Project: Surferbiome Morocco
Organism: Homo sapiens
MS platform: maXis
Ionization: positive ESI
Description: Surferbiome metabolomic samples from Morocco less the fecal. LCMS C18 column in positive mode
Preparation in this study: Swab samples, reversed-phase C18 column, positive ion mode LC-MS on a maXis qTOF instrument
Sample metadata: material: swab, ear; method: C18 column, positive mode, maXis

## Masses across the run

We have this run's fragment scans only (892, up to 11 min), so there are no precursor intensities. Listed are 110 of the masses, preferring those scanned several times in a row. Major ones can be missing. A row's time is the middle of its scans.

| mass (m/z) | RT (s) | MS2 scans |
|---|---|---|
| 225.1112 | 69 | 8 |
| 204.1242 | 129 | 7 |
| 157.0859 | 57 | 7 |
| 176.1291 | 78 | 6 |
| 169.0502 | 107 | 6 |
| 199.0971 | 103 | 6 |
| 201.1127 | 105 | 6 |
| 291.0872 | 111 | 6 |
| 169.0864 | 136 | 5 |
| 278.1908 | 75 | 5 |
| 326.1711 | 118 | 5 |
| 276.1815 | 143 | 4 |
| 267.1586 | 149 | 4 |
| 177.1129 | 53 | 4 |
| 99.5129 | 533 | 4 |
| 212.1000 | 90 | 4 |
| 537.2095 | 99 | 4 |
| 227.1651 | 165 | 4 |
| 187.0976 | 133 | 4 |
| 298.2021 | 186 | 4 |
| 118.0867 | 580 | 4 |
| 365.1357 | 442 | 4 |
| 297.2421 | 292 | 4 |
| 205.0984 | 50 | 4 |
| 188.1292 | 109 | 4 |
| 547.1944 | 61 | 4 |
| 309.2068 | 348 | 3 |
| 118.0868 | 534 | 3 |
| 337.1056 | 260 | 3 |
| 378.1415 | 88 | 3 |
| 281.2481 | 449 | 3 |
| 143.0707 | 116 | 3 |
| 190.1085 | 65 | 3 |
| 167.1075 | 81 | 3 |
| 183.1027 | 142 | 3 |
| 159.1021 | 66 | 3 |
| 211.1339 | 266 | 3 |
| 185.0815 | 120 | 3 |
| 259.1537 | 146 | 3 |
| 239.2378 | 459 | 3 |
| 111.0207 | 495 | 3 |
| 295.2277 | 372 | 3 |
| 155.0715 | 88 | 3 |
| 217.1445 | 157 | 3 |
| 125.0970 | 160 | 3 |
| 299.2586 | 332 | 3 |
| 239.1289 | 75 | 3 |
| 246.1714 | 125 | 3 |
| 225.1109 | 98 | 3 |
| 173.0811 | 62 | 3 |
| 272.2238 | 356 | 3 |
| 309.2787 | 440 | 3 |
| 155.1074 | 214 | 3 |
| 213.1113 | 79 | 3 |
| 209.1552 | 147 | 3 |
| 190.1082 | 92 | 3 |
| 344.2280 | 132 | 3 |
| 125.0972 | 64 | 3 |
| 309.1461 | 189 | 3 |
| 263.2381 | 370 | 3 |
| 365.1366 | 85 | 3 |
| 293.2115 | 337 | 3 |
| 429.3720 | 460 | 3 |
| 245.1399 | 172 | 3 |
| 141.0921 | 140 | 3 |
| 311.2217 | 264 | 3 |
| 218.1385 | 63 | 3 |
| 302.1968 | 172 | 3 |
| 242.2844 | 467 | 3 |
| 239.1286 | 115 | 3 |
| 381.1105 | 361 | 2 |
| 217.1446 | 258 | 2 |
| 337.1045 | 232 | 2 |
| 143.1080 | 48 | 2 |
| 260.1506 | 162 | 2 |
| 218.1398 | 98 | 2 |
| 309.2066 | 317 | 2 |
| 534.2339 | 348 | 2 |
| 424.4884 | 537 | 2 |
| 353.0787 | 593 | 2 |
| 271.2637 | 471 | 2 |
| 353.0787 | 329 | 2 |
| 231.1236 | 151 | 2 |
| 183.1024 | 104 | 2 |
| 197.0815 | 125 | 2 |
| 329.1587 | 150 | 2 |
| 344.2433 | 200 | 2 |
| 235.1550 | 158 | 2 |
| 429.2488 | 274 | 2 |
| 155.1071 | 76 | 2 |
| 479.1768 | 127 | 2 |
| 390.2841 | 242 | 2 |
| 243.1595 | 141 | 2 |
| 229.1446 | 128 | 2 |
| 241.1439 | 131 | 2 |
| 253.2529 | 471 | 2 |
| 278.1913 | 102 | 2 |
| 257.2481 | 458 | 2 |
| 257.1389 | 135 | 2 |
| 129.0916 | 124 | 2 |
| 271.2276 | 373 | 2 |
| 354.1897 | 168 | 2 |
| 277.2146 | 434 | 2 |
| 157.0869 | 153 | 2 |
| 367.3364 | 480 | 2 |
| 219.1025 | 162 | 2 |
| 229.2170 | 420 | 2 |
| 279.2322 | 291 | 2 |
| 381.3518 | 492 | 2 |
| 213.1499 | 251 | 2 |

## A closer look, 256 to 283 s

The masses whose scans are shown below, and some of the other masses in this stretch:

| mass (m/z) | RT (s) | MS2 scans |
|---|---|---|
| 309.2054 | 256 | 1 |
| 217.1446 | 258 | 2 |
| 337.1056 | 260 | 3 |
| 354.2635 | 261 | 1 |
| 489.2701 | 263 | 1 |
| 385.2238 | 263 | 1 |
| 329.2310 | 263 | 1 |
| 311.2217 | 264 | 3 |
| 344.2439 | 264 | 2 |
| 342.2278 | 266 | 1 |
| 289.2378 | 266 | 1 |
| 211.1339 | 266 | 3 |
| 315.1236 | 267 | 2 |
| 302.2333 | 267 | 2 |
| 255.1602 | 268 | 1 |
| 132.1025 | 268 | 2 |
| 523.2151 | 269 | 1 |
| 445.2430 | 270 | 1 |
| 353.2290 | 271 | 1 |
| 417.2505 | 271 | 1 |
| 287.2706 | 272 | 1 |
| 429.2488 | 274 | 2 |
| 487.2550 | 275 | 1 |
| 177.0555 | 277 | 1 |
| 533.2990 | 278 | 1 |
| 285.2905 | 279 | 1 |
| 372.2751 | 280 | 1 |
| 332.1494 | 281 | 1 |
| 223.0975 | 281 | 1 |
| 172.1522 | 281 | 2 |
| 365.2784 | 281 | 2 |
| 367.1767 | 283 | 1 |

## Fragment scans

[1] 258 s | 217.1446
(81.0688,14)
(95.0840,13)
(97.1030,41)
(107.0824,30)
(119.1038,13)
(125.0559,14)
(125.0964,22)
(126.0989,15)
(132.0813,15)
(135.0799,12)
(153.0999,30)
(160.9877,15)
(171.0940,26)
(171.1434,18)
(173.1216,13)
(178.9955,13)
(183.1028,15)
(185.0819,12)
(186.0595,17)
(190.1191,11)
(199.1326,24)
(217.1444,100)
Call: Ion formula probably C11H21O4+. Much of the strong signal is not assigned to this ion.

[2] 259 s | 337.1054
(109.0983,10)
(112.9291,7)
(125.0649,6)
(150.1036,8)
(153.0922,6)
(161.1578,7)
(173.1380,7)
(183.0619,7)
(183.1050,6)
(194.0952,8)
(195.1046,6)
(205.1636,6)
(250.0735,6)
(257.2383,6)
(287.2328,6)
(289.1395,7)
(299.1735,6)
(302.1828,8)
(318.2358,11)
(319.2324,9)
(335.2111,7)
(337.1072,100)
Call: Ion formula C18H18NaO5+; adduct and structure open. Another ion of the same compound would help confirm this.

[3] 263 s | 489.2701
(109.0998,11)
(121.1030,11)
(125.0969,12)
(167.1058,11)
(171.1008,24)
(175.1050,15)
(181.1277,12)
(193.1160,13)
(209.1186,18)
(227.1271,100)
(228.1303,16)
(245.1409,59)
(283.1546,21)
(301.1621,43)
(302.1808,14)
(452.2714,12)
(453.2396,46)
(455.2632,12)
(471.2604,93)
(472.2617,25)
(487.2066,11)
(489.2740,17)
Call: Ion formula probably C24H41O10+. This scan alone may not settle the call.

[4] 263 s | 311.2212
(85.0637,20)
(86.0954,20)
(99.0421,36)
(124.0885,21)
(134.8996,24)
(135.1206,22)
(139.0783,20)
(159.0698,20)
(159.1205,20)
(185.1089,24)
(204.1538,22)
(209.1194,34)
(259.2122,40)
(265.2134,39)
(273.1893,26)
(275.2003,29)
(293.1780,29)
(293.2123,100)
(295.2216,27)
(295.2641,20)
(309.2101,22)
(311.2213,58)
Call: Precursor loses H2O to 293.2123, 2 H2O to 275.2003.

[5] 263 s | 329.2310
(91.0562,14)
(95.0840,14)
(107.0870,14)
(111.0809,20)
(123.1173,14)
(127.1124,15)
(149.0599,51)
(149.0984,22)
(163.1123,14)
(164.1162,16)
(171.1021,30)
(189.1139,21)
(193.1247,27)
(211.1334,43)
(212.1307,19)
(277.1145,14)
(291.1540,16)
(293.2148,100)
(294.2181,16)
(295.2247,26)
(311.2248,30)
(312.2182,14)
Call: Ion formula probably C18H33O5+. This scan alone may not settle the call. (p = 0.68)

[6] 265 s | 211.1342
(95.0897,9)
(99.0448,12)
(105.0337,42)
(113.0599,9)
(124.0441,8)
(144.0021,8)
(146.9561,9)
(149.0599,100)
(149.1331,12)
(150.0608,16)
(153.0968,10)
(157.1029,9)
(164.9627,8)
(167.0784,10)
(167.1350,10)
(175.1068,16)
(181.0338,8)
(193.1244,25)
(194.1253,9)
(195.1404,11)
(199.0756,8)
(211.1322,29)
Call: Peaks explained: 193.1244 C12H17O2+, 149.0599 C9H9O2+, 105.0337 C7H5O+. Ion formula C12H19O3+; adduct and structure open. (p = 0.96)

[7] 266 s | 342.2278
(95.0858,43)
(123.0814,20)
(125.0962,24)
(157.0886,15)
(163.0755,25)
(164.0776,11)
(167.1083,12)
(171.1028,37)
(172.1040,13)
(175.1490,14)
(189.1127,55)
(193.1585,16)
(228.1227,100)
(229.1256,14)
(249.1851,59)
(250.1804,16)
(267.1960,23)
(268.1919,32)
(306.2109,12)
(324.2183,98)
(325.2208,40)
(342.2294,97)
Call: Fragments: 324.2183 C18H30NO4+, 249.1851 C16H25O2+, 228.1227 C11H18NO4+, 189.1127 C9H17O4+. Likely formula C18H31NO5 ([M+H]+, ion C18H32NO5+). (p = 0.87)

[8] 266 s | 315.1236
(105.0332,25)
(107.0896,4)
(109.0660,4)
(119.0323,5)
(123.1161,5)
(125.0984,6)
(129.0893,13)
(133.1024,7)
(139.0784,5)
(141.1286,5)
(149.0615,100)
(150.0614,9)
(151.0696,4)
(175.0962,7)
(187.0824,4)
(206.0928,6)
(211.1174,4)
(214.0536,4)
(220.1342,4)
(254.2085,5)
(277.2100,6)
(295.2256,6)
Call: Assigned ions: 149.0615 C9H9O2+, 133.1024 C10H13+, 125.0984 C8H13O+, 105.0332 C7H5O+. [M+H]+ of C18H18O5; best candidate, uncertain: Diethylene glycol dibenzoate, O=C(OCCOCCOC(=O)c1ccccc1)c1ccccc1. (p = 0.63).
Ranked candidates for C18H18O5 [M+H]+: 0.63 Diethylene glycol dibenzoate, O=C(OCCOCCOC(=O)c1ccccc1)c1ccccc1; 0.37 something else

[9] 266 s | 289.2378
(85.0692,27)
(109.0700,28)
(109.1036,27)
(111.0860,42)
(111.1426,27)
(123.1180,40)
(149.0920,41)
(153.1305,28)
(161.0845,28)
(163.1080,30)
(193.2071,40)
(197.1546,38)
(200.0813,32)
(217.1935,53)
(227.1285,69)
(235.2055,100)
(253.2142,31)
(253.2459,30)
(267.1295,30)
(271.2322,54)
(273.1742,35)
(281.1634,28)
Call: Ion formula probably C16H33O4+. This scan alone may not settle the call. Much of the strong signal is not assigned to this ion.

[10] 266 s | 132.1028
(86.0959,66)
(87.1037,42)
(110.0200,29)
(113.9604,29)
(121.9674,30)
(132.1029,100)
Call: Likely formula C6H13NO2 ([M+H]+, ion C6H14NO2+). (p = 0.89). Class: Carboxylic acids and derivatives.
Ranked candidates for C6H13NO2 [M+H]+: 0.26 Leucine, CC(C)CC(N)C(=O)O; 0.06 Isoleucine, CCC(C)C(N)C(=O)O; 0.68 something else

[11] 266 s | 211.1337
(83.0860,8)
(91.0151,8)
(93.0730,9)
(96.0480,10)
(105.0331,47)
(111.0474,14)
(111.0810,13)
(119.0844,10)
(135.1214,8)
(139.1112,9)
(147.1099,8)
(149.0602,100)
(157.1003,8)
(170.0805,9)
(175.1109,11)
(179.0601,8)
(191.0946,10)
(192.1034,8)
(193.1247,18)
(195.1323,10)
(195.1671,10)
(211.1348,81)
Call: Fragment formulas: 193.1247 C12H17O2+, 149.0602 C9H9O2+, 139.1112 C9H15O+, 111.0810 C7H11O+, 105.0331 C7H5O+, 83.0860 C6H11+. Ion formula probably C12H19O3+. (p = 0.83)

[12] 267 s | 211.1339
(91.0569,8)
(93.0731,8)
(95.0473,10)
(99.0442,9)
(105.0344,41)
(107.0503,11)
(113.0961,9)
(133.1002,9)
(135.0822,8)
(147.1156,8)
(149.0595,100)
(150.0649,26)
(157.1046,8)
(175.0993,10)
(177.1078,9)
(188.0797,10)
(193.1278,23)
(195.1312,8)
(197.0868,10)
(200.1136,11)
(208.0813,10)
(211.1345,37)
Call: Fragments: 149.0595 C9H9O2+, 135.0822 C9H11O+, 113.0961 C7H13O+, 107.0503 C7H7O+, 105.0344 C7H5O+, 99.0442 C5H7O2+. Ion formula C12H19O3+; adduct and structure open. (p = 0.95)

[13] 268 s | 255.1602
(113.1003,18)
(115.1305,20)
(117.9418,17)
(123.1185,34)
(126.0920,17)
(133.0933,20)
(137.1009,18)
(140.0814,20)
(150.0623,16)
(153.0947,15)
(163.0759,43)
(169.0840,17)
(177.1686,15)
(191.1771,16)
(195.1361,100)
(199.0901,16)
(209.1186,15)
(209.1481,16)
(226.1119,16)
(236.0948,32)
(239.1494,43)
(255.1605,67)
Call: Ion formula probably C14H23O4+. This scan alone may not settle the call. Much of the strong signal is not assigned to this ion.

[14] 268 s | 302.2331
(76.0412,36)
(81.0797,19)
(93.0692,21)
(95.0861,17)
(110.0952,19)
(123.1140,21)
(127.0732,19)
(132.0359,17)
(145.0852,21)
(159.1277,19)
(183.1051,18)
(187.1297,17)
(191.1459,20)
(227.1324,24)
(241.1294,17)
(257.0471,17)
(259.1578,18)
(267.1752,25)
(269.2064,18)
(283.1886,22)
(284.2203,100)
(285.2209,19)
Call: Ion formula probably C16H32NO4+. This scan alone may not settle the call. Much of the strong signal is not assigned to this ion.

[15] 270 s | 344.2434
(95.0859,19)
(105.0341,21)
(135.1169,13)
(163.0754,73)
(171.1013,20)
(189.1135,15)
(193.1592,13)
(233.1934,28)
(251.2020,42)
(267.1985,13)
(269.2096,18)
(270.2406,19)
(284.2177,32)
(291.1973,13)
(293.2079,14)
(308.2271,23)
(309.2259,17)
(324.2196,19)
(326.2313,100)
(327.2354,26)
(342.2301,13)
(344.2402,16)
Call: Ion formula probably C18H34NO5+. This scan alone may not settle the call. (p = 0.81)

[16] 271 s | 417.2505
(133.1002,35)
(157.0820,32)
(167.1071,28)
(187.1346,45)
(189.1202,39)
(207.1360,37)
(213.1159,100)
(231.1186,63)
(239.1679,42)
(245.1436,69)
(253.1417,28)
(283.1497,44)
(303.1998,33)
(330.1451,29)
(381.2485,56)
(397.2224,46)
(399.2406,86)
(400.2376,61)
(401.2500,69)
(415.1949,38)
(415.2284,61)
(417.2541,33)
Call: Precursor loses H2O to 399.2406.

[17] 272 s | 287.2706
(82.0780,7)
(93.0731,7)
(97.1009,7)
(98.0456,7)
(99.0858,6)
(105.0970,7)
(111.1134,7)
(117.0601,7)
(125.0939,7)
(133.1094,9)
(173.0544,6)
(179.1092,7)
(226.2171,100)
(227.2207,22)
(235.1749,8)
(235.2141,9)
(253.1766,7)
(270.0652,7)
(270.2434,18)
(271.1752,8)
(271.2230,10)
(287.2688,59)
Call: Assigned ions: 270.2434 C16H32NO2+, 226.2171 C14H28NO+, 97.1009 C7H13+. Ion formula probably C16H35N2O2+. (p = 0.58)

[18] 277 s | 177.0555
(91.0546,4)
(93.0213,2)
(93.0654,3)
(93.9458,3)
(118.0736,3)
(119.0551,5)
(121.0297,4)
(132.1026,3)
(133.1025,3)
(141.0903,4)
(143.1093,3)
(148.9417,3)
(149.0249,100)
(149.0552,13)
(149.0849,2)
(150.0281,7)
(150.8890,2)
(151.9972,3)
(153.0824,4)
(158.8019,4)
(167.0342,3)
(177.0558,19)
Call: Ion formula C10H9O3+; adduct and structure open. This scan alone may not settle the call. (p = 0.98).
Ranked candidates for C10H10O4 [M+H-H2O]+: 0.32 Monoethyl phthalate, CCOC(=O)c1ccccc1C(=O)O; 0.68 something else

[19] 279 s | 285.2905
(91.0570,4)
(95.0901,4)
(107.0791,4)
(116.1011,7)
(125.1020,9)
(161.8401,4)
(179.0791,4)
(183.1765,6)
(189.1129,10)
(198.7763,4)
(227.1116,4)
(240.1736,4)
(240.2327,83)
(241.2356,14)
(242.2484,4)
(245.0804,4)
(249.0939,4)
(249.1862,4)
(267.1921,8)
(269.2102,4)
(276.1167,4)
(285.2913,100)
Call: Likely formula C17H36N2O ([M+H]+, ion C17H37N2O+). This scan alone may not settle the call. (p = 0.71)

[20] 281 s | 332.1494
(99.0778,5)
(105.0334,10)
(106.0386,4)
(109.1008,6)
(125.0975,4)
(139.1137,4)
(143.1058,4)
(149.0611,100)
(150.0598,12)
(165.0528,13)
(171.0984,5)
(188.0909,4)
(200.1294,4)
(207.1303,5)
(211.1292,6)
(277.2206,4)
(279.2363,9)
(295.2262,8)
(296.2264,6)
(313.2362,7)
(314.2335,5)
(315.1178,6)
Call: Ion formula probably C18H22NO5+. This scan alone may not settle the call. (p = 0.87)

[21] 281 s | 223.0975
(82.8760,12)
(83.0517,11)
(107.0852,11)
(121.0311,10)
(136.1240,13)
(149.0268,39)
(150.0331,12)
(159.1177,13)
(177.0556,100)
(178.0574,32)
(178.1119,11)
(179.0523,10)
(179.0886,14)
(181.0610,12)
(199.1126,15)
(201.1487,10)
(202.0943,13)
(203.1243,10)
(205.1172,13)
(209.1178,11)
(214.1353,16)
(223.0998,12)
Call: Peaks explained: 177.0556 C10H9O3+, 121.0311 C7H5O2+, 107.0852 C8H11+. Likely formula C12H14O4 ([M+H]+, ion C12H15O4+). Much of the strong signal is not assigned to this ion.

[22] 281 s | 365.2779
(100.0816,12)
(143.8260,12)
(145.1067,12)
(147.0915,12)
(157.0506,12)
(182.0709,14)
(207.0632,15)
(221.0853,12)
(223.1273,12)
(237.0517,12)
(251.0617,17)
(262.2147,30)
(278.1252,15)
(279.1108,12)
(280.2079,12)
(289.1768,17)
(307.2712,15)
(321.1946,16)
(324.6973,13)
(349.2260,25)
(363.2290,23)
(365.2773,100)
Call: Ion formula probably C19H38N2NaO3+. This scan alone may not settle the call. Much of the strong signal is not assigned to this ion.

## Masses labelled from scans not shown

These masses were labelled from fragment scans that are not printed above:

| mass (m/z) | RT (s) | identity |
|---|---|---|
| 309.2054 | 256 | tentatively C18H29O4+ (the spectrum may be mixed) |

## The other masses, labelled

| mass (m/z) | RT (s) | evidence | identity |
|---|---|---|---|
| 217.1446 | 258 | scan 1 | tentatively C11H21O4+ (the spectrum may be mixed) |
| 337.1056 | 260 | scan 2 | probably C18H18NaO5+ |
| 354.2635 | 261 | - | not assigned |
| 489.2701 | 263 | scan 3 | tentatively C24H41O10+ |
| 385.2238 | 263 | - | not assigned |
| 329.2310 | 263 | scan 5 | tentatively C18H33O5+ |
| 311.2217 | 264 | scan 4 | not assigned |
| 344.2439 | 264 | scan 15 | tentatively C18H34NO5+ |
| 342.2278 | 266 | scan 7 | probably C18H31NO5 [M+H]+ |
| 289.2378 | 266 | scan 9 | tentatively C16H33O4+ (the spectrum may be mixed) |
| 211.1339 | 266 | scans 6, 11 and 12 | C12H19O3+ |
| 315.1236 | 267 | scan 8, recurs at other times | tentatively Diethylene glycol dibenzoate, C18H18O5 [M+H]+, usually a lab contaminant (perhaps background, or a peak's tail) |
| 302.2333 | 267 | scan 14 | tentatively C16H32NO4+ (the spectrum may be mixed) |
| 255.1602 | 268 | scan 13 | tentatively C14H23O4+ (the spectrum may be mixed) |
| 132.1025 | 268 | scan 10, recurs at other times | probably C6H13NO2 [M+H]+ (perhaps background, or a peak's tail) |
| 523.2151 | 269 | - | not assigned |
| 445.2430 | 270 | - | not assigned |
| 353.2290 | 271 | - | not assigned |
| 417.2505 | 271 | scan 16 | not assigned |
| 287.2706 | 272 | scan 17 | tentatively C16H35N2O2+ |
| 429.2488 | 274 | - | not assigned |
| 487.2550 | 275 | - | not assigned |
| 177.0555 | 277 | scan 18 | probably C10H9O3+ |
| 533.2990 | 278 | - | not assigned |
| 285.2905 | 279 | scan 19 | probably C17H36N2O [M+H]+ |
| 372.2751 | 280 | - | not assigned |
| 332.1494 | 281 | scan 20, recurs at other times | tentatively C18H22NO5+ (perhaps background, or a peak's tail) |
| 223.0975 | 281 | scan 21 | probably C12H14O4 [M+H]+ (the spectrum may be mixed) |
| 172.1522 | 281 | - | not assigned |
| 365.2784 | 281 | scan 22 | tentatively C19H38N2NaO3+ (the spectrum may be mixed) |
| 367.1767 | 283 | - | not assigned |